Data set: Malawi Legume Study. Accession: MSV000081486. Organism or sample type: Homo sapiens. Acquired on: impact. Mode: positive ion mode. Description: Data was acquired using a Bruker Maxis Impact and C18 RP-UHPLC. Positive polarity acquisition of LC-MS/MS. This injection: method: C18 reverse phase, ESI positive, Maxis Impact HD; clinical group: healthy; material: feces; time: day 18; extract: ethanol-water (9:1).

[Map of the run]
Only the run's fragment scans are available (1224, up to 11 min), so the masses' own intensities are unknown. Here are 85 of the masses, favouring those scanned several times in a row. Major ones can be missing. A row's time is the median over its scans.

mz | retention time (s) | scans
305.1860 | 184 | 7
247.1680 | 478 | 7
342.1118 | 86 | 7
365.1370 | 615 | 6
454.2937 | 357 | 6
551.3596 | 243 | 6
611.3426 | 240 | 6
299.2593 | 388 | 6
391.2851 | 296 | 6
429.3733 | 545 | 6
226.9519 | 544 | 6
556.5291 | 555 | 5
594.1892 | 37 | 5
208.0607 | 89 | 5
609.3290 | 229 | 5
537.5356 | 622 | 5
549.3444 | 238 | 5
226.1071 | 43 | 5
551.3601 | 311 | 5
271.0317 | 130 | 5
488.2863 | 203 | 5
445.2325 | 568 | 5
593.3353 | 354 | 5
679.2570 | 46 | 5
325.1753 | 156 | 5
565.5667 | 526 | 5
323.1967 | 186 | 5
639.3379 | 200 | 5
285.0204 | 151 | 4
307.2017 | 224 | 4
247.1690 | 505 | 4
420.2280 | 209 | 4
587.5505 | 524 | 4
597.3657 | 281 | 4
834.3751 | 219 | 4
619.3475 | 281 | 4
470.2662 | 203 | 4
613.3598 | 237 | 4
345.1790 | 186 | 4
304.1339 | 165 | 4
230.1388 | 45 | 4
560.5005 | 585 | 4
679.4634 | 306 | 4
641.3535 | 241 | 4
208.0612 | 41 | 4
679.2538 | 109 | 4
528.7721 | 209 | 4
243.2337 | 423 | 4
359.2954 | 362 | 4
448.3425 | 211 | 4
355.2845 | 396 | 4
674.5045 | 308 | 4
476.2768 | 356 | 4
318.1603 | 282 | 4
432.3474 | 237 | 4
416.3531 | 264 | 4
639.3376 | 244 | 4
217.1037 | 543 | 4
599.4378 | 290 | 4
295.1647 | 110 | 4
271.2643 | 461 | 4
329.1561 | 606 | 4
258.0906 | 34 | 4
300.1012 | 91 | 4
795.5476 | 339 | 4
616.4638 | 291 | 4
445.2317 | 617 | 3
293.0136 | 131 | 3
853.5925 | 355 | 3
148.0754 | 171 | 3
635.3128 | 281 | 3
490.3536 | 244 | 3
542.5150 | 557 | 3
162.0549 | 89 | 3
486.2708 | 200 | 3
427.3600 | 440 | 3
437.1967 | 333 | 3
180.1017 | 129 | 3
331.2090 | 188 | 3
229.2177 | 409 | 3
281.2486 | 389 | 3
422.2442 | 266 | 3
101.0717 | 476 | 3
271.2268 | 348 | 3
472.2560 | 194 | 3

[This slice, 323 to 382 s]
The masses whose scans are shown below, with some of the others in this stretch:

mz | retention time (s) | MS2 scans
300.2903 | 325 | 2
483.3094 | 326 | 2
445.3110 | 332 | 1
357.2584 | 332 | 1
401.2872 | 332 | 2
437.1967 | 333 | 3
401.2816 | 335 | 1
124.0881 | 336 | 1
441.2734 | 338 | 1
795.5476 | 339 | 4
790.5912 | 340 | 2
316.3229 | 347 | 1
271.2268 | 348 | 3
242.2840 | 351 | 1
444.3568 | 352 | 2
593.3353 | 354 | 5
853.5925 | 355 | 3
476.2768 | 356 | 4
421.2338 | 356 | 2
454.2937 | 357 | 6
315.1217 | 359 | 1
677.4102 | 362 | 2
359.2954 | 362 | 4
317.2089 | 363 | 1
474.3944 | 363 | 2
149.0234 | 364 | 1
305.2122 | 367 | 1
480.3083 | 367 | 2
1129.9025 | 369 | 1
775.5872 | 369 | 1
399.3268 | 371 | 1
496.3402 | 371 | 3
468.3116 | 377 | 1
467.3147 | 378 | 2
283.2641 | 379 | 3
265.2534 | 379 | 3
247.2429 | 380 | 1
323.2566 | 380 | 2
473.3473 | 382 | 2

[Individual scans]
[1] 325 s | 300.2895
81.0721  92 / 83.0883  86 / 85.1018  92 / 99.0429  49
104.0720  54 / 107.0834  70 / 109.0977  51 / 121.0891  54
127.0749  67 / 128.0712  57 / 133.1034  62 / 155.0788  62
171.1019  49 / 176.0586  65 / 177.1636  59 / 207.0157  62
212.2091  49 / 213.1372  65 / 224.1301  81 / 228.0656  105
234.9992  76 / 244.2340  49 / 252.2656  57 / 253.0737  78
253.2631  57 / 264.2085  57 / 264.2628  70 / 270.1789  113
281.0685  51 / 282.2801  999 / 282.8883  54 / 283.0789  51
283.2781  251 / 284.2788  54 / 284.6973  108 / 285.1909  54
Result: The ion is C18H38NO2+. Confidence 1.00.
Peak assignments:
85.1018: C6H13+
99.0429: C5H7O2+
127.0749: C7H11O2+
282.2801: C18H36NO+

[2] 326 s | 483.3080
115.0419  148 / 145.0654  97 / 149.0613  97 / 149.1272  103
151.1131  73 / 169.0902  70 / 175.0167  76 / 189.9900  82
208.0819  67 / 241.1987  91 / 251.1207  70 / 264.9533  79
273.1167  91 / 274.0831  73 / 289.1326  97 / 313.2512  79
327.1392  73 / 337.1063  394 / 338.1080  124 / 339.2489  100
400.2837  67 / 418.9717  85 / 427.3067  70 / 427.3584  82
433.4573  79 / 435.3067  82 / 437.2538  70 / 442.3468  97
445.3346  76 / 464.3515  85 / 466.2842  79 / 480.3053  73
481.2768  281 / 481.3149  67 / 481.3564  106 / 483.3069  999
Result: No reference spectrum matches. Formula: undetermined. Losses from the precursor: CH4S to 435.3067. Fragments with one fitting formula: 151.1131 C10H15O+.

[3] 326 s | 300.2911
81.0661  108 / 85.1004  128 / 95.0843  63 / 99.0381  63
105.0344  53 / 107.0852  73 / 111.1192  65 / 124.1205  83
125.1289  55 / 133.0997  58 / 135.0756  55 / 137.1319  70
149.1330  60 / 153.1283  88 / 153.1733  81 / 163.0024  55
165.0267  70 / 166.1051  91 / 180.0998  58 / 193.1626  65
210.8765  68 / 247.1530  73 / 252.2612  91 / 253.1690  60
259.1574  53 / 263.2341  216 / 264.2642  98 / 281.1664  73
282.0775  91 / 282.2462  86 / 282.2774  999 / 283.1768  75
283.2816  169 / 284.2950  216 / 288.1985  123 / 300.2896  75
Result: The ion is C18H38NO2+. Confidence 0.99.
Peak assignments:
85.1004: C6H13+
95.0843: C7H11+
107.0852: C8H11+
137.1319: C10H17+
149.1330: C11H17+
153.1283: C10H17O+
282.2774: C18H36NO+
300.2896: C18H38NO2+ (precursor)

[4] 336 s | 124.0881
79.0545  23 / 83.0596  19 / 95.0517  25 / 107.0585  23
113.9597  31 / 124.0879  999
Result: Ion formula probably C6H10N3+. A better scan would help confirm this.

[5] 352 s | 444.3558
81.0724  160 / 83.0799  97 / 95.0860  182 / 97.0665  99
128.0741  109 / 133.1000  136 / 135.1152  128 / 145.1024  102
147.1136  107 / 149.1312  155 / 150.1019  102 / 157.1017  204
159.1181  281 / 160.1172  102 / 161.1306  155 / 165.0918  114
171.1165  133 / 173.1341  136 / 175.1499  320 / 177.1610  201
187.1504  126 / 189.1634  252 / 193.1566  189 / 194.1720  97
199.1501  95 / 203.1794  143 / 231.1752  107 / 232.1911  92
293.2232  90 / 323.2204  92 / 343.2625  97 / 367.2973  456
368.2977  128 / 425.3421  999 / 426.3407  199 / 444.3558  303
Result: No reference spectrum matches. Formula: undetermined. Fragments with one fitting formula: 159.1181 C12H15+, 157.1017 C12H13+, 145.1024 C11H13+, 95.0860 C7H11+.

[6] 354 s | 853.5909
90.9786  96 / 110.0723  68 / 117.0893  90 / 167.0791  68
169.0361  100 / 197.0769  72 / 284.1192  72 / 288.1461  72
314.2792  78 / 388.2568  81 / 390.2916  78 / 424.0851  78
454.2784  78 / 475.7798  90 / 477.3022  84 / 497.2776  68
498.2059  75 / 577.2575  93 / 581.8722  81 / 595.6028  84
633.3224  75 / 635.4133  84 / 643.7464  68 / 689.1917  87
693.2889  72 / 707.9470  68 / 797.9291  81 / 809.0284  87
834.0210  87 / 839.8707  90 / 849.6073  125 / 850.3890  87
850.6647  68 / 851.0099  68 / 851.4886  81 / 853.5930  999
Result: Ion formula probably C42H86NaO15+. This ion alone may not settle the call.

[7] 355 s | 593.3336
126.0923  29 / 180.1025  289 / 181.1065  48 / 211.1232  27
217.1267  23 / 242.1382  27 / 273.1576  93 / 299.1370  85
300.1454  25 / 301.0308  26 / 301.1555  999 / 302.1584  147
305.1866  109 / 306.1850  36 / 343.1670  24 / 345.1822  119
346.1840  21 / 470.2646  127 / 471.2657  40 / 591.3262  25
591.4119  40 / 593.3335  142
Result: Ion C33H45N4O6+, likely [M+H]+ of C33H44N4O6; structure open. Confidence 0.95. Likely class: Tetrapyrroles and derivatives.
Peak assignments:
180.1025: C10H14NO2+
301.1555: C17H21N2O3+
305.1866: C17H25N2O3+
345.1822: C19H25N2O4+
470.2646: C26H36N3O5+
593.3335: C33H45N4O6+ (precursor)

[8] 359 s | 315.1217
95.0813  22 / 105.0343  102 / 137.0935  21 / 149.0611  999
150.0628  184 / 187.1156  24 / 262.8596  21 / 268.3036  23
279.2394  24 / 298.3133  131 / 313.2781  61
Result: Ion formula probably C18H19O5+. A better scan would help confirm this.

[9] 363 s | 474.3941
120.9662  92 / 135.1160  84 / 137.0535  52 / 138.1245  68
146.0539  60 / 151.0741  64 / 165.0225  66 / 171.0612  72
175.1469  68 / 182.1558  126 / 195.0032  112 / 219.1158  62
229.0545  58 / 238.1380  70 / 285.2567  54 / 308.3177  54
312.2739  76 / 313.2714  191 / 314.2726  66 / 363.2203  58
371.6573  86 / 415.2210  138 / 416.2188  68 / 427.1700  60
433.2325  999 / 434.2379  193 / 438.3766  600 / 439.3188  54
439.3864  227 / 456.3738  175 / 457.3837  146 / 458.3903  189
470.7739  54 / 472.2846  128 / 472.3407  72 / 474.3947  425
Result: Ion formula probably C30H52NO3+. Much of the strong signal is not assigned to this ion.

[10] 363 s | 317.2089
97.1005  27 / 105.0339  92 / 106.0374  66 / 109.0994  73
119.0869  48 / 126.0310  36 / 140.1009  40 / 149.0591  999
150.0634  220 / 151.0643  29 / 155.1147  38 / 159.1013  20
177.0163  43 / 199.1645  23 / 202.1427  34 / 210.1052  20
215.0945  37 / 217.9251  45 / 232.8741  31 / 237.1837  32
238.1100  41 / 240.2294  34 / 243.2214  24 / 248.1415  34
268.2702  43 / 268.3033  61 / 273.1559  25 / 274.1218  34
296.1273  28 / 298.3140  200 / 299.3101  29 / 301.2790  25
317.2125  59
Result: Ion formula probably C20H29O3+. A better scan would help confirm this. Confidence 0.81.
Ranked candidates for C20H28O3 [M+H]+:
0.06 11-Hydroxysugiol, CC(C)c1cc2c(c(O)c1O)C1(C)CCCC(C)(C)C1CC2=O
0.04 20-deoxocarnosol, CC(C)c1cc2c(c(O)c1O)C13CCCC(C)(C)C1CC2OC3
0.04 CC(C)c1cc(C=O)c(C2(C)CCCC(C)(C)C2C=O)cc1O
0.86 something else
Peak assignments:
105.0339: C7H5O+
119.0869: C9H11+
149.0591: C9H9O2+
317.2125: C20H29O3+ (precursor)

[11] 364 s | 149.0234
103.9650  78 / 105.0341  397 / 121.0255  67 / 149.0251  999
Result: The ion is C8H5O3+. Confidence 0.99.
Peak assignments:
105.0341: C7H5O+
149.0251: C8H5O3+ (precursor)

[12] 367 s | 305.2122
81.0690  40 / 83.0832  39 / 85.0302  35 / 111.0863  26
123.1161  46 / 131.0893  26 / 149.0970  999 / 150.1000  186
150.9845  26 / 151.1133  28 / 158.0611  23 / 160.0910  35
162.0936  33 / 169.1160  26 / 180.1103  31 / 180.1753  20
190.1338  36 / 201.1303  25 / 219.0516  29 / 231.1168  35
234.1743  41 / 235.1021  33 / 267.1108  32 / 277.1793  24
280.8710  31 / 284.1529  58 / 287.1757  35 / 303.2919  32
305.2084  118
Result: Ion C19H29O3+, likely [M+H]+ of C19H28O3; structure open. Confidence 0.84.
Peak assignments:
123.1161: C9H15+
149.0970: C10H13O+
305.2084: C19H29O3+ (precursor)

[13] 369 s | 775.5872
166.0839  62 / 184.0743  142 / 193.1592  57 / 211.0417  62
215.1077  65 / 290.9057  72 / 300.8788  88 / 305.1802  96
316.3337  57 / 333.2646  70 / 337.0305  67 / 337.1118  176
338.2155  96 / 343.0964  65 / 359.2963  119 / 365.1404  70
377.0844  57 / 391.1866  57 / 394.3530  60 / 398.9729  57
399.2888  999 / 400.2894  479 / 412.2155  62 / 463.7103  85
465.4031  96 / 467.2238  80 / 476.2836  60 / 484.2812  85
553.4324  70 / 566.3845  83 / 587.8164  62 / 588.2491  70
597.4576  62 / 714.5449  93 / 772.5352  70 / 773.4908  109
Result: Ion formula probably C48H80NaO6+. Confidence 0.63.
Peak assignments:
193.1592: C13H21O+
215.1077: C14H15O2+
333.2646: C18H37O5+
359.2963: C24H39O2+
391.1866: C23H28NaO4+

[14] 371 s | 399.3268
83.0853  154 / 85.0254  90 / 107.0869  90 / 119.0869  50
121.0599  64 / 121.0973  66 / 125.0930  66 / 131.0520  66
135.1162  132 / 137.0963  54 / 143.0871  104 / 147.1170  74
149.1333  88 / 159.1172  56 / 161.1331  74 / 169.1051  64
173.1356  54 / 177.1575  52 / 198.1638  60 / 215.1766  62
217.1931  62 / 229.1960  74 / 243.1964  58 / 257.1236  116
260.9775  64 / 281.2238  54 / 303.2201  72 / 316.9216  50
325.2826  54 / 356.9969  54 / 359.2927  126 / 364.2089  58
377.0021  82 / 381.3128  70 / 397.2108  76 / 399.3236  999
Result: The ion is C27H43O2+.

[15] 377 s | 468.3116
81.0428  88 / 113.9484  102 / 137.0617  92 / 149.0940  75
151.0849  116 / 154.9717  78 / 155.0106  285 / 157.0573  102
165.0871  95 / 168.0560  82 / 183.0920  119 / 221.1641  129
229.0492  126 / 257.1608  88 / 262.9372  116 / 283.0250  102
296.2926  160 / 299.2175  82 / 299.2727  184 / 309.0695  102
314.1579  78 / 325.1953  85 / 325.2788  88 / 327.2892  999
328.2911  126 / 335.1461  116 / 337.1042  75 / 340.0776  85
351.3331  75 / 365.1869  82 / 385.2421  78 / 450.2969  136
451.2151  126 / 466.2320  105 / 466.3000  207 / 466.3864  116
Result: lysophosphatidylethanolamine; LPE 17:0; C22H46NO7P; [M+H]+. The spectrum gives chain length, not branching or attachment site.
Peak assignments:
155.0106: C3H8O5P+
296.2926: C19H38NO+
327.2892: C20H39O3+
450.2969: C22H45NO6P+

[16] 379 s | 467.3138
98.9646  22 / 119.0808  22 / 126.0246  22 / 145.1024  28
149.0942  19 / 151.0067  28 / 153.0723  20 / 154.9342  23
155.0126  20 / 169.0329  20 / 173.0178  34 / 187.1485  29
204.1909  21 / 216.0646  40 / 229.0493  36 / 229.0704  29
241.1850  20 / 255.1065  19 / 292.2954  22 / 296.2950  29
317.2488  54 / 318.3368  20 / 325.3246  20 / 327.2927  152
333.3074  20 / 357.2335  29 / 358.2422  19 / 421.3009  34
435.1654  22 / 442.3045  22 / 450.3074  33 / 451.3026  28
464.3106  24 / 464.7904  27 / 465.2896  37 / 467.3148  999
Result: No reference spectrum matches. Formula: undetermined. Fragments with one fitting formula: 145.1024 C11H13+, 119.0808 C4H11N2O2+.

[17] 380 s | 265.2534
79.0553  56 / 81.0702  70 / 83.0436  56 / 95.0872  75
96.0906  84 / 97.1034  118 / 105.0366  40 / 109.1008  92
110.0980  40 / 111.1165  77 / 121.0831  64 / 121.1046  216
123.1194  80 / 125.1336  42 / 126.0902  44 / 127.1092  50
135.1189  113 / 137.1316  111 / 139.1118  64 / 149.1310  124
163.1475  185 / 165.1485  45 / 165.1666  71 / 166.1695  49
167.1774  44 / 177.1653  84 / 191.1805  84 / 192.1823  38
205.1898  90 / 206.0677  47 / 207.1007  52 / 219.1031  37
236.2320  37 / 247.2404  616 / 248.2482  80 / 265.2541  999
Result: The ion is C18H33O+. Confidence 1.00.
Peak assignments:
79.0553: C6H7+
81.0702: C6H9+
109.1008: C8H13+
111.1165: C8H15+
125.1336: C9H17+
137.1316: C10H17+
139.1118: C9H15O+
163.1475: C12H19+
191.1805: C14H23+
247.2404: C18H31+
265.2541: C18H33O+ (precursor)

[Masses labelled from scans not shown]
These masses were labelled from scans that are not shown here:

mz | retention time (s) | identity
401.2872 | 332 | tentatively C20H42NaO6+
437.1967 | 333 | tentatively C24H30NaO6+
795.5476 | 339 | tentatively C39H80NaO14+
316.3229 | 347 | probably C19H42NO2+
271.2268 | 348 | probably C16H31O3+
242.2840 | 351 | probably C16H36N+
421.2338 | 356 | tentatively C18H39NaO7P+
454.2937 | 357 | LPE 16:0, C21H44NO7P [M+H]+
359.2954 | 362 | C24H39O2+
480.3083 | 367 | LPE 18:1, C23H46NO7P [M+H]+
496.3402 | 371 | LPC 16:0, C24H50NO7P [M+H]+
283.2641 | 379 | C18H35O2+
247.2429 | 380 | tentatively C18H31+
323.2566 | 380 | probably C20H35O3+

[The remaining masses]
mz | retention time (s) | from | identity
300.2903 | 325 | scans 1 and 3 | C18H38NO2+
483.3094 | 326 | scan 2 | unknown
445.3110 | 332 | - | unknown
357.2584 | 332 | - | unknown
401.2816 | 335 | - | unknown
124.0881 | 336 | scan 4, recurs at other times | tentatively C6H10N3+ (perhaps background, or a peak's tail)
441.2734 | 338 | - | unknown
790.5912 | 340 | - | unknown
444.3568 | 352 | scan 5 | unknown
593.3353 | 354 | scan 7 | probably C33H44N4O6 [M+H]+
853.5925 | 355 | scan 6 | tentatively C42H86NaO15+
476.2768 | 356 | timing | probably [M+Na]+ of the molecule that gives 454.2937 (LPE 16:0)
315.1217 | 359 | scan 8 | tentatively C18H19O5+
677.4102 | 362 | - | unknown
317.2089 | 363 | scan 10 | tentatively C20H29O3+
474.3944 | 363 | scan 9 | tentatively C30H52NO3+ (the spectrum may be mixed)
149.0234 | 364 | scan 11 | C8H5O3+
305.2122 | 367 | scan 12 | probably C19H28O3 [M+H]+
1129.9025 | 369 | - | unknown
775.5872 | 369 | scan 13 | tentatively C48H80NaO6+
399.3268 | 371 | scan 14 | probably C27H43O2+
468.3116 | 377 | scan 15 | LPE 17:0, C22H46NO7P [M+H]+
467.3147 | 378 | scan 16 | unknown
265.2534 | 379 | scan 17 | C18H33O+
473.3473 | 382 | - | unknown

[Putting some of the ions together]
- At 357 s, 2 masses probably come from one molecule, LPE 16:0 (C21H44NO7P): 454.2937 [M+H]+ and 476.2768 [M+Na]+.